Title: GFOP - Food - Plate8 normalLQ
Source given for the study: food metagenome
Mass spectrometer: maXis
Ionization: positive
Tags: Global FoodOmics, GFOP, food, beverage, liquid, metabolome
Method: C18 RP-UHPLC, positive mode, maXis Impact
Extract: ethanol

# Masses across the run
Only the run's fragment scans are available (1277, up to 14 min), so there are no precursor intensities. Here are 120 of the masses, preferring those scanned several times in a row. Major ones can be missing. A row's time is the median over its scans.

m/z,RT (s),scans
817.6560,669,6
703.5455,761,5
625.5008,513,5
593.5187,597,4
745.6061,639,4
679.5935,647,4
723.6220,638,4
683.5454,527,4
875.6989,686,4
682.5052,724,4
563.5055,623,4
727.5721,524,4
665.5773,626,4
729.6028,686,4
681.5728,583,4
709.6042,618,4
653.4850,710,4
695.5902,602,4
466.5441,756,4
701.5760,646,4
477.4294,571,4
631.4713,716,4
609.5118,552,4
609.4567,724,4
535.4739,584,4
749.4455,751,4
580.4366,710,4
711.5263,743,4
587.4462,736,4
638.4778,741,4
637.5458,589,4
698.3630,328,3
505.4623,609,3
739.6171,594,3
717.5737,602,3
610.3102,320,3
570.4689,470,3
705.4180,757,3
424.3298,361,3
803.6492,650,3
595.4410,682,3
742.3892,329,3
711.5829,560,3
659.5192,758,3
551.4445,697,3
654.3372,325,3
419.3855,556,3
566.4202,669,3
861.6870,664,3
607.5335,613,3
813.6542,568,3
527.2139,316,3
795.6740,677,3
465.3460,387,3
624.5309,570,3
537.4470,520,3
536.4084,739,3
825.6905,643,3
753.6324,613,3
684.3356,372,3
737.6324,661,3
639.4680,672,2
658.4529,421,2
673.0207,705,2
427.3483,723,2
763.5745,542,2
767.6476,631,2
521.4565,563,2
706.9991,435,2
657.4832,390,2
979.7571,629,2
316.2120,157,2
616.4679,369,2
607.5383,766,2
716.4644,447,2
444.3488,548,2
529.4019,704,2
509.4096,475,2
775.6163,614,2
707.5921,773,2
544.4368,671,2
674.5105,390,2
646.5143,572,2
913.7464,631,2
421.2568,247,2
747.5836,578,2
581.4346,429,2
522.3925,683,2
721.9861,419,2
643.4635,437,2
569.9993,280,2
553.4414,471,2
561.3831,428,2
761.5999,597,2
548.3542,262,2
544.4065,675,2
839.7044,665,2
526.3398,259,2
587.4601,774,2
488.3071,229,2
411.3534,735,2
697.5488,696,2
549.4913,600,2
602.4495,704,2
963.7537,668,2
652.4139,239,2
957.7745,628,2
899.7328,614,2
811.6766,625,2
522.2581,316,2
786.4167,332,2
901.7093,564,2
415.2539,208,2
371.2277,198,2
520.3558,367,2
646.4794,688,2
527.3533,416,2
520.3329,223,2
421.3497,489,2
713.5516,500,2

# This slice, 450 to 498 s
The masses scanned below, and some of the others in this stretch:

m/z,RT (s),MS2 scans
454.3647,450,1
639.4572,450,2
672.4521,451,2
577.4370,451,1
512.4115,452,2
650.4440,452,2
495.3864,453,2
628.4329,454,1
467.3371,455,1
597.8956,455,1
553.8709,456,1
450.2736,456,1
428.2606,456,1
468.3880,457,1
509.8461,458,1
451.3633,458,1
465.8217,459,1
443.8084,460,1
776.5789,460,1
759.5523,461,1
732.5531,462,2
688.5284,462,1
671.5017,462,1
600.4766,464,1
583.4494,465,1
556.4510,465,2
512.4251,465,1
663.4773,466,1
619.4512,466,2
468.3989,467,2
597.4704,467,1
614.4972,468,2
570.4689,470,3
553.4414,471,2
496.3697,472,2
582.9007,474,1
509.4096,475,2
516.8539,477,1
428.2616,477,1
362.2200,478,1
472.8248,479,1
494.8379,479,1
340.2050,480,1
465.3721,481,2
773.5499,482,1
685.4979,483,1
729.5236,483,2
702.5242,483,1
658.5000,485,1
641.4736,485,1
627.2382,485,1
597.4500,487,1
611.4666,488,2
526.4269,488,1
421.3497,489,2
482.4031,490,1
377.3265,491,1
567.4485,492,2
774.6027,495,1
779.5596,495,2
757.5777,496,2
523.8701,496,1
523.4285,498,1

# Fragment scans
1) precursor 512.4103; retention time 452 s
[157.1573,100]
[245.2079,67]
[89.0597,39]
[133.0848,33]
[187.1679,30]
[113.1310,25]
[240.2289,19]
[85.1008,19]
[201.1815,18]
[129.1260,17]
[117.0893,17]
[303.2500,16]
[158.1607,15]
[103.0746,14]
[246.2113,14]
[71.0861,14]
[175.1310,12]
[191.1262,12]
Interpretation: Low-mass fragments fit 89.0597 C4H9O2+, 85.1008 C6H13+, 71.0861 C5H11+. Often a marker: 89.0597 (polyethylene glycol unit); isomers are possible. No confident formula. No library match.

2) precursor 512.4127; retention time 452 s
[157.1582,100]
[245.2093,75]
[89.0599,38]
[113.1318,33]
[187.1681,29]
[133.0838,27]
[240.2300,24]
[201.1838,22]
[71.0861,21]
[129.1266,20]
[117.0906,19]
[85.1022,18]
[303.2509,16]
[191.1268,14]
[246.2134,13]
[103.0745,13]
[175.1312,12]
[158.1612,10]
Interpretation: Low-mass fragments fit 113.1318 C8H17+, 89.0599 C4H9O2+, 85.1022 C6H13+, 71.0861 C5H11+. Often a marker: 89.0599 (polyethylene glycol unit); isomers are possible. No confident formula. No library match.

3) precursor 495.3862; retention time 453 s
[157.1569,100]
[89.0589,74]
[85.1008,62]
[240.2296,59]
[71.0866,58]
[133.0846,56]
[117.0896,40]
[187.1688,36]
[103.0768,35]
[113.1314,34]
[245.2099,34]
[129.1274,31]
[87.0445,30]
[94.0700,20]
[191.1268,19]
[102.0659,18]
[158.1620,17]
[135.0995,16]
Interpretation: Tentative composition C26H55O8+.

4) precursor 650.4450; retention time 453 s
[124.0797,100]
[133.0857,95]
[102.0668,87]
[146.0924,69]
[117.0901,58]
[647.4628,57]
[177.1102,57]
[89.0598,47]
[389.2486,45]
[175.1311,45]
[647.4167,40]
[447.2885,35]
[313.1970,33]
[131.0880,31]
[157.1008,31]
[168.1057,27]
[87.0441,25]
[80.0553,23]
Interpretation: Low-mass fragments fit 157.1008 C12H13+, 146.0924 C5H12N3O2+, 89.0598 C4H9O2+, 87.0441 C4H7O2+. Often a marker: 89.0598 (polyethylene glycol unit); isomers are possible. No confident formula. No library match.

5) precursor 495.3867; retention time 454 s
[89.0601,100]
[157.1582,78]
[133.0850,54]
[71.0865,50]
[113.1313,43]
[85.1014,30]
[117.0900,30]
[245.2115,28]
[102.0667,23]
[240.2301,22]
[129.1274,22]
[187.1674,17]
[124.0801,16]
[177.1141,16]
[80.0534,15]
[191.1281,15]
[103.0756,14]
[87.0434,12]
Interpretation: Tentative composition C26H55O8+. (p = 0.59). Class: Organooxygen compounds.
Peak formulas, by exact mass: 71.0865 C5H11+; 85.1014 C6H13+; 87.0434 C4H7O2+; 89.0601 C4H9O2+; 103.0756 C5H11O2+; 129.1274 C8H17O+; 157.1582 C10H21O+; 191.1281 C9H19O4+; 245.2115 C14H29O3+

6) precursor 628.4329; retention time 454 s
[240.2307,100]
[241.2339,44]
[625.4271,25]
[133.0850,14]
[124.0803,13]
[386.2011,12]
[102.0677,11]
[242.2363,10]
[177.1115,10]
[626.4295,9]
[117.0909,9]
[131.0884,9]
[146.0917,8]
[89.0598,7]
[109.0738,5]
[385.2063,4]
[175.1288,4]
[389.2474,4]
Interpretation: Low-mass fragments fit 146.0917 C5H12N3O2+, 89.0598 C4H9O2+. No confident formula. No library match.

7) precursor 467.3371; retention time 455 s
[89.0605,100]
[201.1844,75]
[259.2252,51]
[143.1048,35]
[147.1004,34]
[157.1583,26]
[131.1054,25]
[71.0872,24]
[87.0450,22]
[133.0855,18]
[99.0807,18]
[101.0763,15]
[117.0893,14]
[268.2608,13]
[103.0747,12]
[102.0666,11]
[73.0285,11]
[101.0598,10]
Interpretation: Tentative composition C27H47O6+. (p = 0.83).
Peak formulas, by exact mass: 73.0285 C3H5O2+; 87.0450 C4H7O2+; 99.0807 C6H11O+; 101.0598 C5H9O2+; 103.0747 C5H11O2+; 157.1583 C10H21O+; 201.1844 C12H25O2+

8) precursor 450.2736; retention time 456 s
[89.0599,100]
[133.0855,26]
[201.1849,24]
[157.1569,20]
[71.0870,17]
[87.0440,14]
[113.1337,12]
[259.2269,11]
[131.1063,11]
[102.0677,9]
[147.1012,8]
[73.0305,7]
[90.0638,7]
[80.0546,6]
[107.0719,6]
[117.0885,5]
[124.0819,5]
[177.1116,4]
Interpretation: Low-mass fragments fit 89.0599 C4H9O2+, 87.0440 C4H7O2+. Often a marker: 89.0599 (polyethylene glycol unit); isomers are possible. No confident formula. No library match.

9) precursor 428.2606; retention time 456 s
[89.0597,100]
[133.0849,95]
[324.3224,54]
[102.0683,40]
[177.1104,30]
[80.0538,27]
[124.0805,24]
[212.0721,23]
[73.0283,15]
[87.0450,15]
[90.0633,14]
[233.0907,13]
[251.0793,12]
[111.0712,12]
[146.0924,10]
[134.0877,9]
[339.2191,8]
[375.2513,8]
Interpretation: Low-mass fragments fit 146.0924 C5H12N3O2+, 89.0597 C4H9O2+, 87.0450 C4H7O2+, 73.0283 C3H5O2+. Often a marker: 89.0597 (polyethylene glycol unit); isomers are possible. No confident formula. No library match.

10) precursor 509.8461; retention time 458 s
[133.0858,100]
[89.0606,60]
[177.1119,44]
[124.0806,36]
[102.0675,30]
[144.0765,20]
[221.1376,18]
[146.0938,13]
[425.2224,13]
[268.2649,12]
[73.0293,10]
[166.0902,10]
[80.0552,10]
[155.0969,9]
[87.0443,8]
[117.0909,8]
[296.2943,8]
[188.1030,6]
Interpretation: Low-mass fragments fit 144.0765 C5H10N3O2+, 89.0606 C4H9O2+, 87.0443 C4H7O2+, 73.0293 C3H5O2+. Often a marker: 89.0606 (polyethylene glycol unit); isomers are possible. No confident formula. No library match.

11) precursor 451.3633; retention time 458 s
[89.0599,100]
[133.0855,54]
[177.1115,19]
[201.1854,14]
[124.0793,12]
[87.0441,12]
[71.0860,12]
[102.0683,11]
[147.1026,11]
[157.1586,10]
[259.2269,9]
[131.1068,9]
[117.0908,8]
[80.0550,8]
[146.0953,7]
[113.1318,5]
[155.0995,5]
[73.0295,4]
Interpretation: C24H51O7+; most likely C24H50O7 as [M+H]+. No structure assigned. (p = 0.83).
Possible structures for C24H50O7 [M+H]+ (probability): Hexaethylene glycol monododecyl ether, CCCCCCCCCCCCOCCOCCOCCOCCOCCOCCO (31%); something else (69%)
Peak formulas, by exact mass: 71.0860 C5H11+; 73.0295 C3H5O2+; 87.0441 C4H7O2+; 113.1318 C8H17+; 117.0908 C6H13O2+; 131.1068 C7H15O2+; 147.1026 C7H15O3+; 157.1586 C10H21O+; 201.1854 C12H25O2+; 259.2269 C15H31O3+ loss of C9H20O4

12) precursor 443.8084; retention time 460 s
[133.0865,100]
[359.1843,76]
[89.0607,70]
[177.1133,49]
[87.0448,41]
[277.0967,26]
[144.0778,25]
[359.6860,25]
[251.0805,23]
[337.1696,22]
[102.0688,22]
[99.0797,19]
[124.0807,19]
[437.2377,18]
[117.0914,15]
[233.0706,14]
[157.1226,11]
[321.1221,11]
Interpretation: Low-mass fragments fit 117.0914 C6H13O2+, 89.0607 C4H9O2+, 87.0448 C4H7O2+. Often a marker: 89.0607 (polyethylene glycol unit); isomers are possible. No confident formula. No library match.

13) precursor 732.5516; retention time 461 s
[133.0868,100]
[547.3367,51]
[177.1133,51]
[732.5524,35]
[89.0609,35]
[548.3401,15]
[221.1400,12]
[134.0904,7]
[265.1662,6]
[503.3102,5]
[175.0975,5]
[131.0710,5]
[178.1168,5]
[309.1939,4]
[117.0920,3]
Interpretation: C36H78NO13+; most likely C36H74O13 as [M+NH4]+. No structure assigned. (p = 0.86). Class: Organooxygen compounds.
Possible structures for C36H74O13 [M+NH4]+ (probability): CCCCCCCCCCCCOCCOCCOCCOCCOCCOCCOCCOCCOCCOCCOCCOCCO (24%); CCCCCCCCCCC(C)OCCOCCOCCOCCOCCOCCOCCOCCOCCOCCOCCOCCO (in silico) (4%); something else (72%)
Peak formulas, by exact mass: 131.0710 C6H11O3+; 175.0975 C8H15O4+; 221.1400 C13H19NO2+•; 265.1662 C12H25O6+; 732.5524 C36H78NO13+ precursor

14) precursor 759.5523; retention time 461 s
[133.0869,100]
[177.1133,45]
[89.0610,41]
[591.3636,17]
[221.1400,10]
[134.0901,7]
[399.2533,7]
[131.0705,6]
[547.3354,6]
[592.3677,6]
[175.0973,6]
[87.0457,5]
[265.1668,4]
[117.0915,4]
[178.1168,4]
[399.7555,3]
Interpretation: C38H79O14+; most likely C38H78O14 as [M+H]+. No structure assigned. (p = 0.74).
Possible structures for C38H78O14 [M+H]+ (probability): CCCCCCCCCCCCOCCOCCOCCOCCOCCOCCOCCOCCOCCOCCOCCOCCOCCO (38%); something else (62%)
Peak formulas, by exact mass: 117.0915 C6H13O2+; 131.0705 C6H11O3+; 175.0973 C8H15O4+; 221.1400 C10H21O5+; 399.2533 C25H35O4+; 547.3354 C24H51O13+

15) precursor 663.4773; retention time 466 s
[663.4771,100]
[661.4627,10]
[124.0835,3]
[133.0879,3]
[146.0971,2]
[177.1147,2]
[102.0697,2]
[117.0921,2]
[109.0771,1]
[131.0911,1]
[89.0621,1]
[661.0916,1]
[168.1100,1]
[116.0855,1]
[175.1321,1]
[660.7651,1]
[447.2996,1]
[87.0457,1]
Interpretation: Low-mass fragments fit 146.0971 C10H12N+, 117.0921 C6H13O2+, 109.0771 C6H9N2+. No confident formula. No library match.

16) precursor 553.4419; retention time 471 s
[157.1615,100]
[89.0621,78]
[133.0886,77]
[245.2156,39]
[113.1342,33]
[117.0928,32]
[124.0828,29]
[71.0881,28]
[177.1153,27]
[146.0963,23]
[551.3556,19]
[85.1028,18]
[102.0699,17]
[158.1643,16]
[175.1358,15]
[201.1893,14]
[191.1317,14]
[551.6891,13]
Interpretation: Tentative composition C28H61N2O8+. Another ion of the same compound would help confirm this. Much of the strong signal is not assigned to this ion.

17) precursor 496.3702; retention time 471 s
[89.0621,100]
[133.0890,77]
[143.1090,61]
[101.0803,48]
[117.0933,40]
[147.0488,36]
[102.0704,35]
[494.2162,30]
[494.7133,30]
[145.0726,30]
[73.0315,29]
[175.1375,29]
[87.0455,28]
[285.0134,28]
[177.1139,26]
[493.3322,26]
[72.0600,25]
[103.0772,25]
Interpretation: No confident formula. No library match.

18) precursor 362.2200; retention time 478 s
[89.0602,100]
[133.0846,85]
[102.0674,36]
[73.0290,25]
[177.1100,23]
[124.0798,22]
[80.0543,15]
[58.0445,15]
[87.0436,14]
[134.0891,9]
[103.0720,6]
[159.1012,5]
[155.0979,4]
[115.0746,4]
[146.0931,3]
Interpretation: Low-mass fragments fit 89.0602 C4H9O2+, 87.0436 C4H7O2+, 73.0290 C3H5O2+. Often a marker: 89.0602 (polyethylene glycol unit); isomers are possible. No confident formula. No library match.

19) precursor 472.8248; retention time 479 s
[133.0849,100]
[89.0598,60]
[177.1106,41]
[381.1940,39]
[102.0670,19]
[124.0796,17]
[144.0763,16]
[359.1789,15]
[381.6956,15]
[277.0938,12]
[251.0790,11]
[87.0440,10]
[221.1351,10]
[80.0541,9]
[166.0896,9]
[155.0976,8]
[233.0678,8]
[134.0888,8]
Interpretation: Low-mass fragments fit 144.0763 C5H10N3O2+, 89.0598 C4H9O2+, 87.0440 C4H7O2+. Often a marker: 89.0598 (polyethylene glycol unit); isomers are possible. No confident formula. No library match.

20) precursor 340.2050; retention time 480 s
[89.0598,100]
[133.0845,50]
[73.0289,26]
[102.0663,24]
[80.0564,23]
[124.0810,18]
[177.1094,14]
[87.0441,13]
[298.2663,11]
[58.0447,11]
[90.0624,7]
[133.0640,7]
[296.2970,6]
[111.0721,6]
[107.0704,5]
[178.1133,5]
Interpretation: Low-mass fragments fit 107.0704 C4H11O3+, 89.0598 C4H9O2+, 87.0441 C4H7O2+, 73.0289 C3H5O2+. Often a marker: 89.0598 (polyethylene glycol unit); isomers are possible. No confident formula. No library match.

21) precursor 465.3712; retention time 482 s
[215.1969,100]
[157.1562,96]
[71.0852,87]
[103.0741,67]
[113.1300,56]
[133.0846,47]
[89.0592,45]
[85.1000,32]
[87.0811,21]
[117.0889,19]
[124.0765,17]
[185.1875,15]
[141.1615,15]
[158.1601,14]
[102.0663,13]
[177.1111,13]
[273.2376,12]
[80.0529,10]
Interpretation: Low-mass fragments fit 124.0765 C7H10NO+, 89.0592 C4H9O2+, 87.0811 C5H11O+, 71.0852 C5H11+. Often a marker: 89.0592 (polyethylene glycol unit); isomers are possible. No confident formula. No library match.

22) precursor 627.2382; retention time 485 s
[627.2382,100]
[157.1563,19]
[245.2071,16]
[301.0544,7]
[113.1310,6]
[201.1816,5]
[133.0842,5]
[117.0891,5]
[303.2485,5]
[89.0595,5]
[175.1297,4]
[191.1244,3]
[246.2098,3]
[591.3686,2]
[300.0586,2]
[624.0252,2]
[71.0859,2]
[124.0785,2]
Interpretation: Low-mass fragments fit 89.0595 C4H9O2+, 71.0859 C5H11+. Often a marker: 89.0595 (polyethylene glycol unit); isomers are possible. No confident formula. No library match.

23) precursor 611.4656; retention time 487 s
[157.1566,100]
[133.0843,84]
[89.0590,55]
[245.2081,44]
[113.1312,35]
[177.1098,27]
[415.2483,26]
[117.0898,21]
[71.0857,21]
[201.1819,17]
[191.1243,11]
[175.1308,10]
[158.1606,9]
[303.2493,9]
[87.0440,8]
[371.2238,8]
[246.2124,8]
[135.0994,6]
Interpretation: Low-mass fragments fit 89.0590 C4H9O2+, 87.0440 C4H7O2+, 71.0857 C5H11+. Often a marker: 89.0590 (polyethylene glycol unit); isomers are possible. No confident formula. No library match.

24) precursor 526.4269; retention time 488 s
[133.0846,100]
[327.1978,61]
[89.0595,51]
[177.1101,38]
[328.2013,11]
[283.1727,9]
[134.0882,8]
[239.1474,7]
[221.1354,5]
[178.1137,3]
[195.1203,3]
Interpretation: Level 2: C34H55NO3 | [M+H]+ | CC(CCC(=O)NC12CC3CC(CC(C3)C1)C2)C1CCC2C3C(O)CC4CC(O)CCC4(C)C3CCC12C.
Peak formulas, by exact mass: 327.1978 C21H27O3+ loss of C13H29N

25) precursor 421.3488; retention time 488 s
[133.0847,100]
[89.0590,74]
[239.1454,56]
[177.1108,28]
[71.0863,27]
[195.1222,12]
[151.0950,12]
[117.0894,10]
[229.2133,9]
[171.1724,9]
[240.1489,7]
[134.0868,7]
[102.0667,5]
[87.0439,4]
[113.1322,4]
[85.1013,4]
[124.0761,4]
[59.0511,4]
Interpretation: Low-mass fragments fit 89.0590 C4H9O2+, 71.0863 C5H11+. Often a marker: 89.0590 (polyethylene glycol unit); isomers are possible. No confident formula. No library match.

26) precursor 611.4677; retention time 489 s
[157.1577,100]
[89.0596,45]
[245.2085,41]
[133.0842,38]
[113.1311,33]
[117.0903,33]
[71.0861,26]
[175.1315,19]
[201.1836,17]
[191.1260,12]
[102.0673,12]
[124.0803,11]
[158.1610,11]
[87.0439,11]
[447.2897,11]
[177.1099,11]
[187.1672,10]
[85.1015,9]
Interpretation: Low-mass fragments fit 89.0596 C4H9O2+, 87.0439 C4H7O2+, 85.1015 C6H13+, 71.0861 C5H11+. Often a marker: 89.0596 (polyethylene glycol unit); isomers are possible. No confident formula. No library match.

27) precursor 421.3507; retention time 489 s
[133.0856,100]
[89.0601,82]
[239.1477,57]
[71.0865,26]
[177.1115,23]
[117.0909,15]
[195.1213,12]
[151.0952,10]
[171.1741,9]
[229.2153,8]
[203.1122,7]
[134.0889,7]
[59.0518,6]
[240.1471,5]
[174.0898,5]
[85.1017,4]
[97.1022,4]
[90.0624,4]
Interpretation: C23H49O6+; most likely C23H48O6 as [M+H]+. No structure assigned. (p = 0.92). Class: Organooxygen compounds.
Possible structures for C23H48O6 [M+H]+ (probability): 2-[2-[2-[2-(2-tridecoxyethoxy)ethoxy]ethoxy]ethoxy]ethanol, CCCCCCCCCCCCCOCCOCCOCCOCCOCCO (46%); CC(C)CC(C)CC(C)CC(C)COCCOCCOCCOCCOCCO (4%); CC(C)CC(C)CCCC(C)CCOCCOCCOCCOCCOCCO (3%); something else (47%)
Peak formulas, by exact mass: 71.0865 C5H11+; 85.1017 C6H13+; 117.0909 C6H13O2+; 171.1741 C11H23O+; 229.2153 C14H29O2+ loss of C9H20O4

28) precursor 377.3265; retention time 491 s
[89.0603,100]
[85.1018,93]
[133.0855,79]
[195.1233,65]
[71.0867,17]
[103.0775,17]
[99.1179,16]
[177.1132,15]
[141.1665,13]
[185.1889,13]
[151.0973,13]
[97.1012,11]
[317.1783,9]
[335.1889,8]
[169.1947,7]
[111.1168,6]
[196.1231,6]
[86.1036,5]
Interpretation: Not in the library, but it fragments like 3,6,9,12-Tetraoxatetracosan-1-ol (CCCCCCCCCCCCOCCOCCOCCOCCO) offset by +14.0157 = +CH2. 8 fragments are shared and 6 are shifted. That gives C21H44O5 ([M+H]+). Likely change: one more CH2 (methylated form or homolog). The link is tentative.
Peak formulas, by exact mass: 85.1018 C6H13+; 97.1012 C7H13+; 99.1179 C7H15+; 111.1168 C8H15+; 151.0973 C6H15O4+; 169.1947 C12H25+; 195.1233 C8H19O5+ loss of C13H26

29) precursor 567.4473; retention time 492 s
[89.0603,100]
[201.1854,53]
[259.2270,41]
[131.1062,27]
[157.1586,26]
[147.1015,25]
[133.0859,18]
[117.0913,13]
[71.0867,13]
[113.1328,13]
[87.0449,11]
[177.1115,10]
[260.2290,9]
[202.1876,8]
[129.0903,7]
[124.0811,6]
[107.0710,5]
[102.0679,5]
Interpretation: Ion formula C30H63O9+; adduct and structure open. (p = 0.96).
Peak formulas, by exact mass: 87.0449 C4H7O2+; 89.0603 C4H9O2+; 107.0710 C4H11O3+; 113.1328 C8H17+; 117.0913 C6H13O2+; 129.0903 C7H13O2+; 131.1062 C7H15O2+; 147.1015 C7H15O3+; 157.1586 C10H21O+; 201.1854 C12H25O2+; 259.2270 C15H31O3+

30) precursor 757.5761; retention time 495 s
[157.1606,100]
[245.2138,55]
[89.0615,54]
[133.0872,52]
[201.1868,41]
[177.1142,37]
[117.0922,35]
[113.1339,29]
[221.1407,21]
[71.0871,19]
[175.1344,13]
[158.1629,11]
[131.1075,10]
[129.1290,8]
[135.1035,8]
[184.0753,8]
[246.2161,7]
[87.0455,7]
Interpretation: Low-mass fragments fit 131.1075 C7H15O2+. No confident formula. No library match.

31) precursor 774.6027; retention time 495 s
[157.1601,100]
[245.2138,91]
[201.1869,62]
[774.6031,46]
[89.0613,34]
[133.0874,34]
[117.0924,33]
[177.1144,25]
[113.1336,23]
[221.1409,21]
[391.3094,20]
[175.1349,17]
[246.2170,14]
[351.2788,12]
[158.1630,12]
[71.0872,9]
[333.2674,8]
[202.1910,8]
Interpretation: Low-mass fragments fit 113.1336 C8H17+. No confident formula. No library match.

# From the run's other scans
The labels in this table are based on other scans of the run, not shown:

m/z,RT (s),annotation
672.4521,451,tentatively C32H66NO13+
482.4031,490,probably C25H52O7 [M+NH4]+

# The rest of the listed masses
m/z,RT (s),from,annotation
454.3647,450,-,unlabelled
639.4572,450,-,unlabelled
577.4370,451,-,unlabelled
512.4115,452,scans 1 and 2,unlabelled
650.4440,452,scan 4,unlabelled
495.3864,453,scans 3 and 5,tentatively C26H55O8+
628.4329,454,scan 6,unlabelled
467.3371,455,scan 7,tentatively C27H47O6+
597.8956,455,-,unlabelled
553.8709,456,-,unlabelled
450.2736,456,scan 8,unlabelled
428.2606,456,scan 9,unlabelled
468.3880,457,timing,probably [M+NH4]+ of the molecule that gives 451.3633 (C24H50O7)
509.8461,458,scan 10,unlabelled
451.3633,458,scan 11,probably C24H50O7 [M+H]+
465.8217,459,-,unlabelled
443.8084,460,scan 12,unlabelled
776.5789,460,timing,probably [M+NH4]+ of the molecule that gives 759.5523 (C38H78O14)
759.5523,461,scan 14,probably C38H78O14 [M+H]+
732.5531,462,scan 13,probably C36H74O13 [M+NH4]+
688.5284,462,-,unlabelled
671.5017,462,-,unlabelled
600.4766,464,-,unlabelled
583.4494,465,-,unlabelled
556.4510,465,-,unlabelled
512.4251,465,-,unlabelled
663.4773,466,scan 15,unlabelled
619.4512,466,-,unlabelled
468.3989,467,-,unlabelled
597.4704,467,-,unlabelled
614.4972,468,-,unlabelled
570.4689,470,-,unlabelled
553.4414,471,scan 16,tentatively C28H61N2O8+ (the spectrum may be mixed)
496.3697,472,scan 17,unlabelled
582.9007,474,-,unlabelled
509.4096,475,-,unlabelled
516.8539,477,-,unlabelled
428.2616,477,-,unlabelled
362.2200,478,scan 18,unlabelled
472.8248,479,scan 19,unlabelled
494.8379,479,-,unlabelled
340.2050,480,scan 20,unlabelled
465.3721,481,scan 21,unlabelled
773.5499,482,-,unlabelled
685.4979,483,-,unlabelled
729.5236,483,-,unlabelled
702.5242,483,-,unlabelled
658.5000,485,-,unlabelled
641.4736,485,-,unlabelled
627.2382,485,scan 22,unlabelled
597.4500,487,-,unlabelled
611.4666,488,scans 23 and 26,unlabelled
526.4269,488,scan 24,"putatively CC(CCC(=O)NC12CC3CC(CC(C3)C1)C2)C1CCC2C3C(O)CC4CC(O)CCC4(C)C3CCC12C, C34H55NO3 [M+H]+"
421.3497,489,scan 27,probably C23H48O6 [M+H]+
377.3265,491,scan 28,probably C21H44O5 [M+H]+
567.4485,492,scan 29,C30H63O9+
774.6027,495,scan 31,unlabelled
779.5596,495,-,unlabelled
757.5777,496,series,"probably an ethoxylated polymer, one of a series with steps of C2H4O"
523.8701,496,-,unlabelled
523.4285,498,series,"probably an ethoxylated polymer, one of a series with steps of C2H4O"

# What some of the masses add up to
- At 458 s, 2 masses probably come from one molecule, C24H50O7: 451.3633 [M+H]+ and 468.3880 [M+NH4]+.
- At 461 s, 2 masses probably come from one molecule, C38H78O14: 759.5523 [M+H]+ and 776.5789 [M+NH4]+.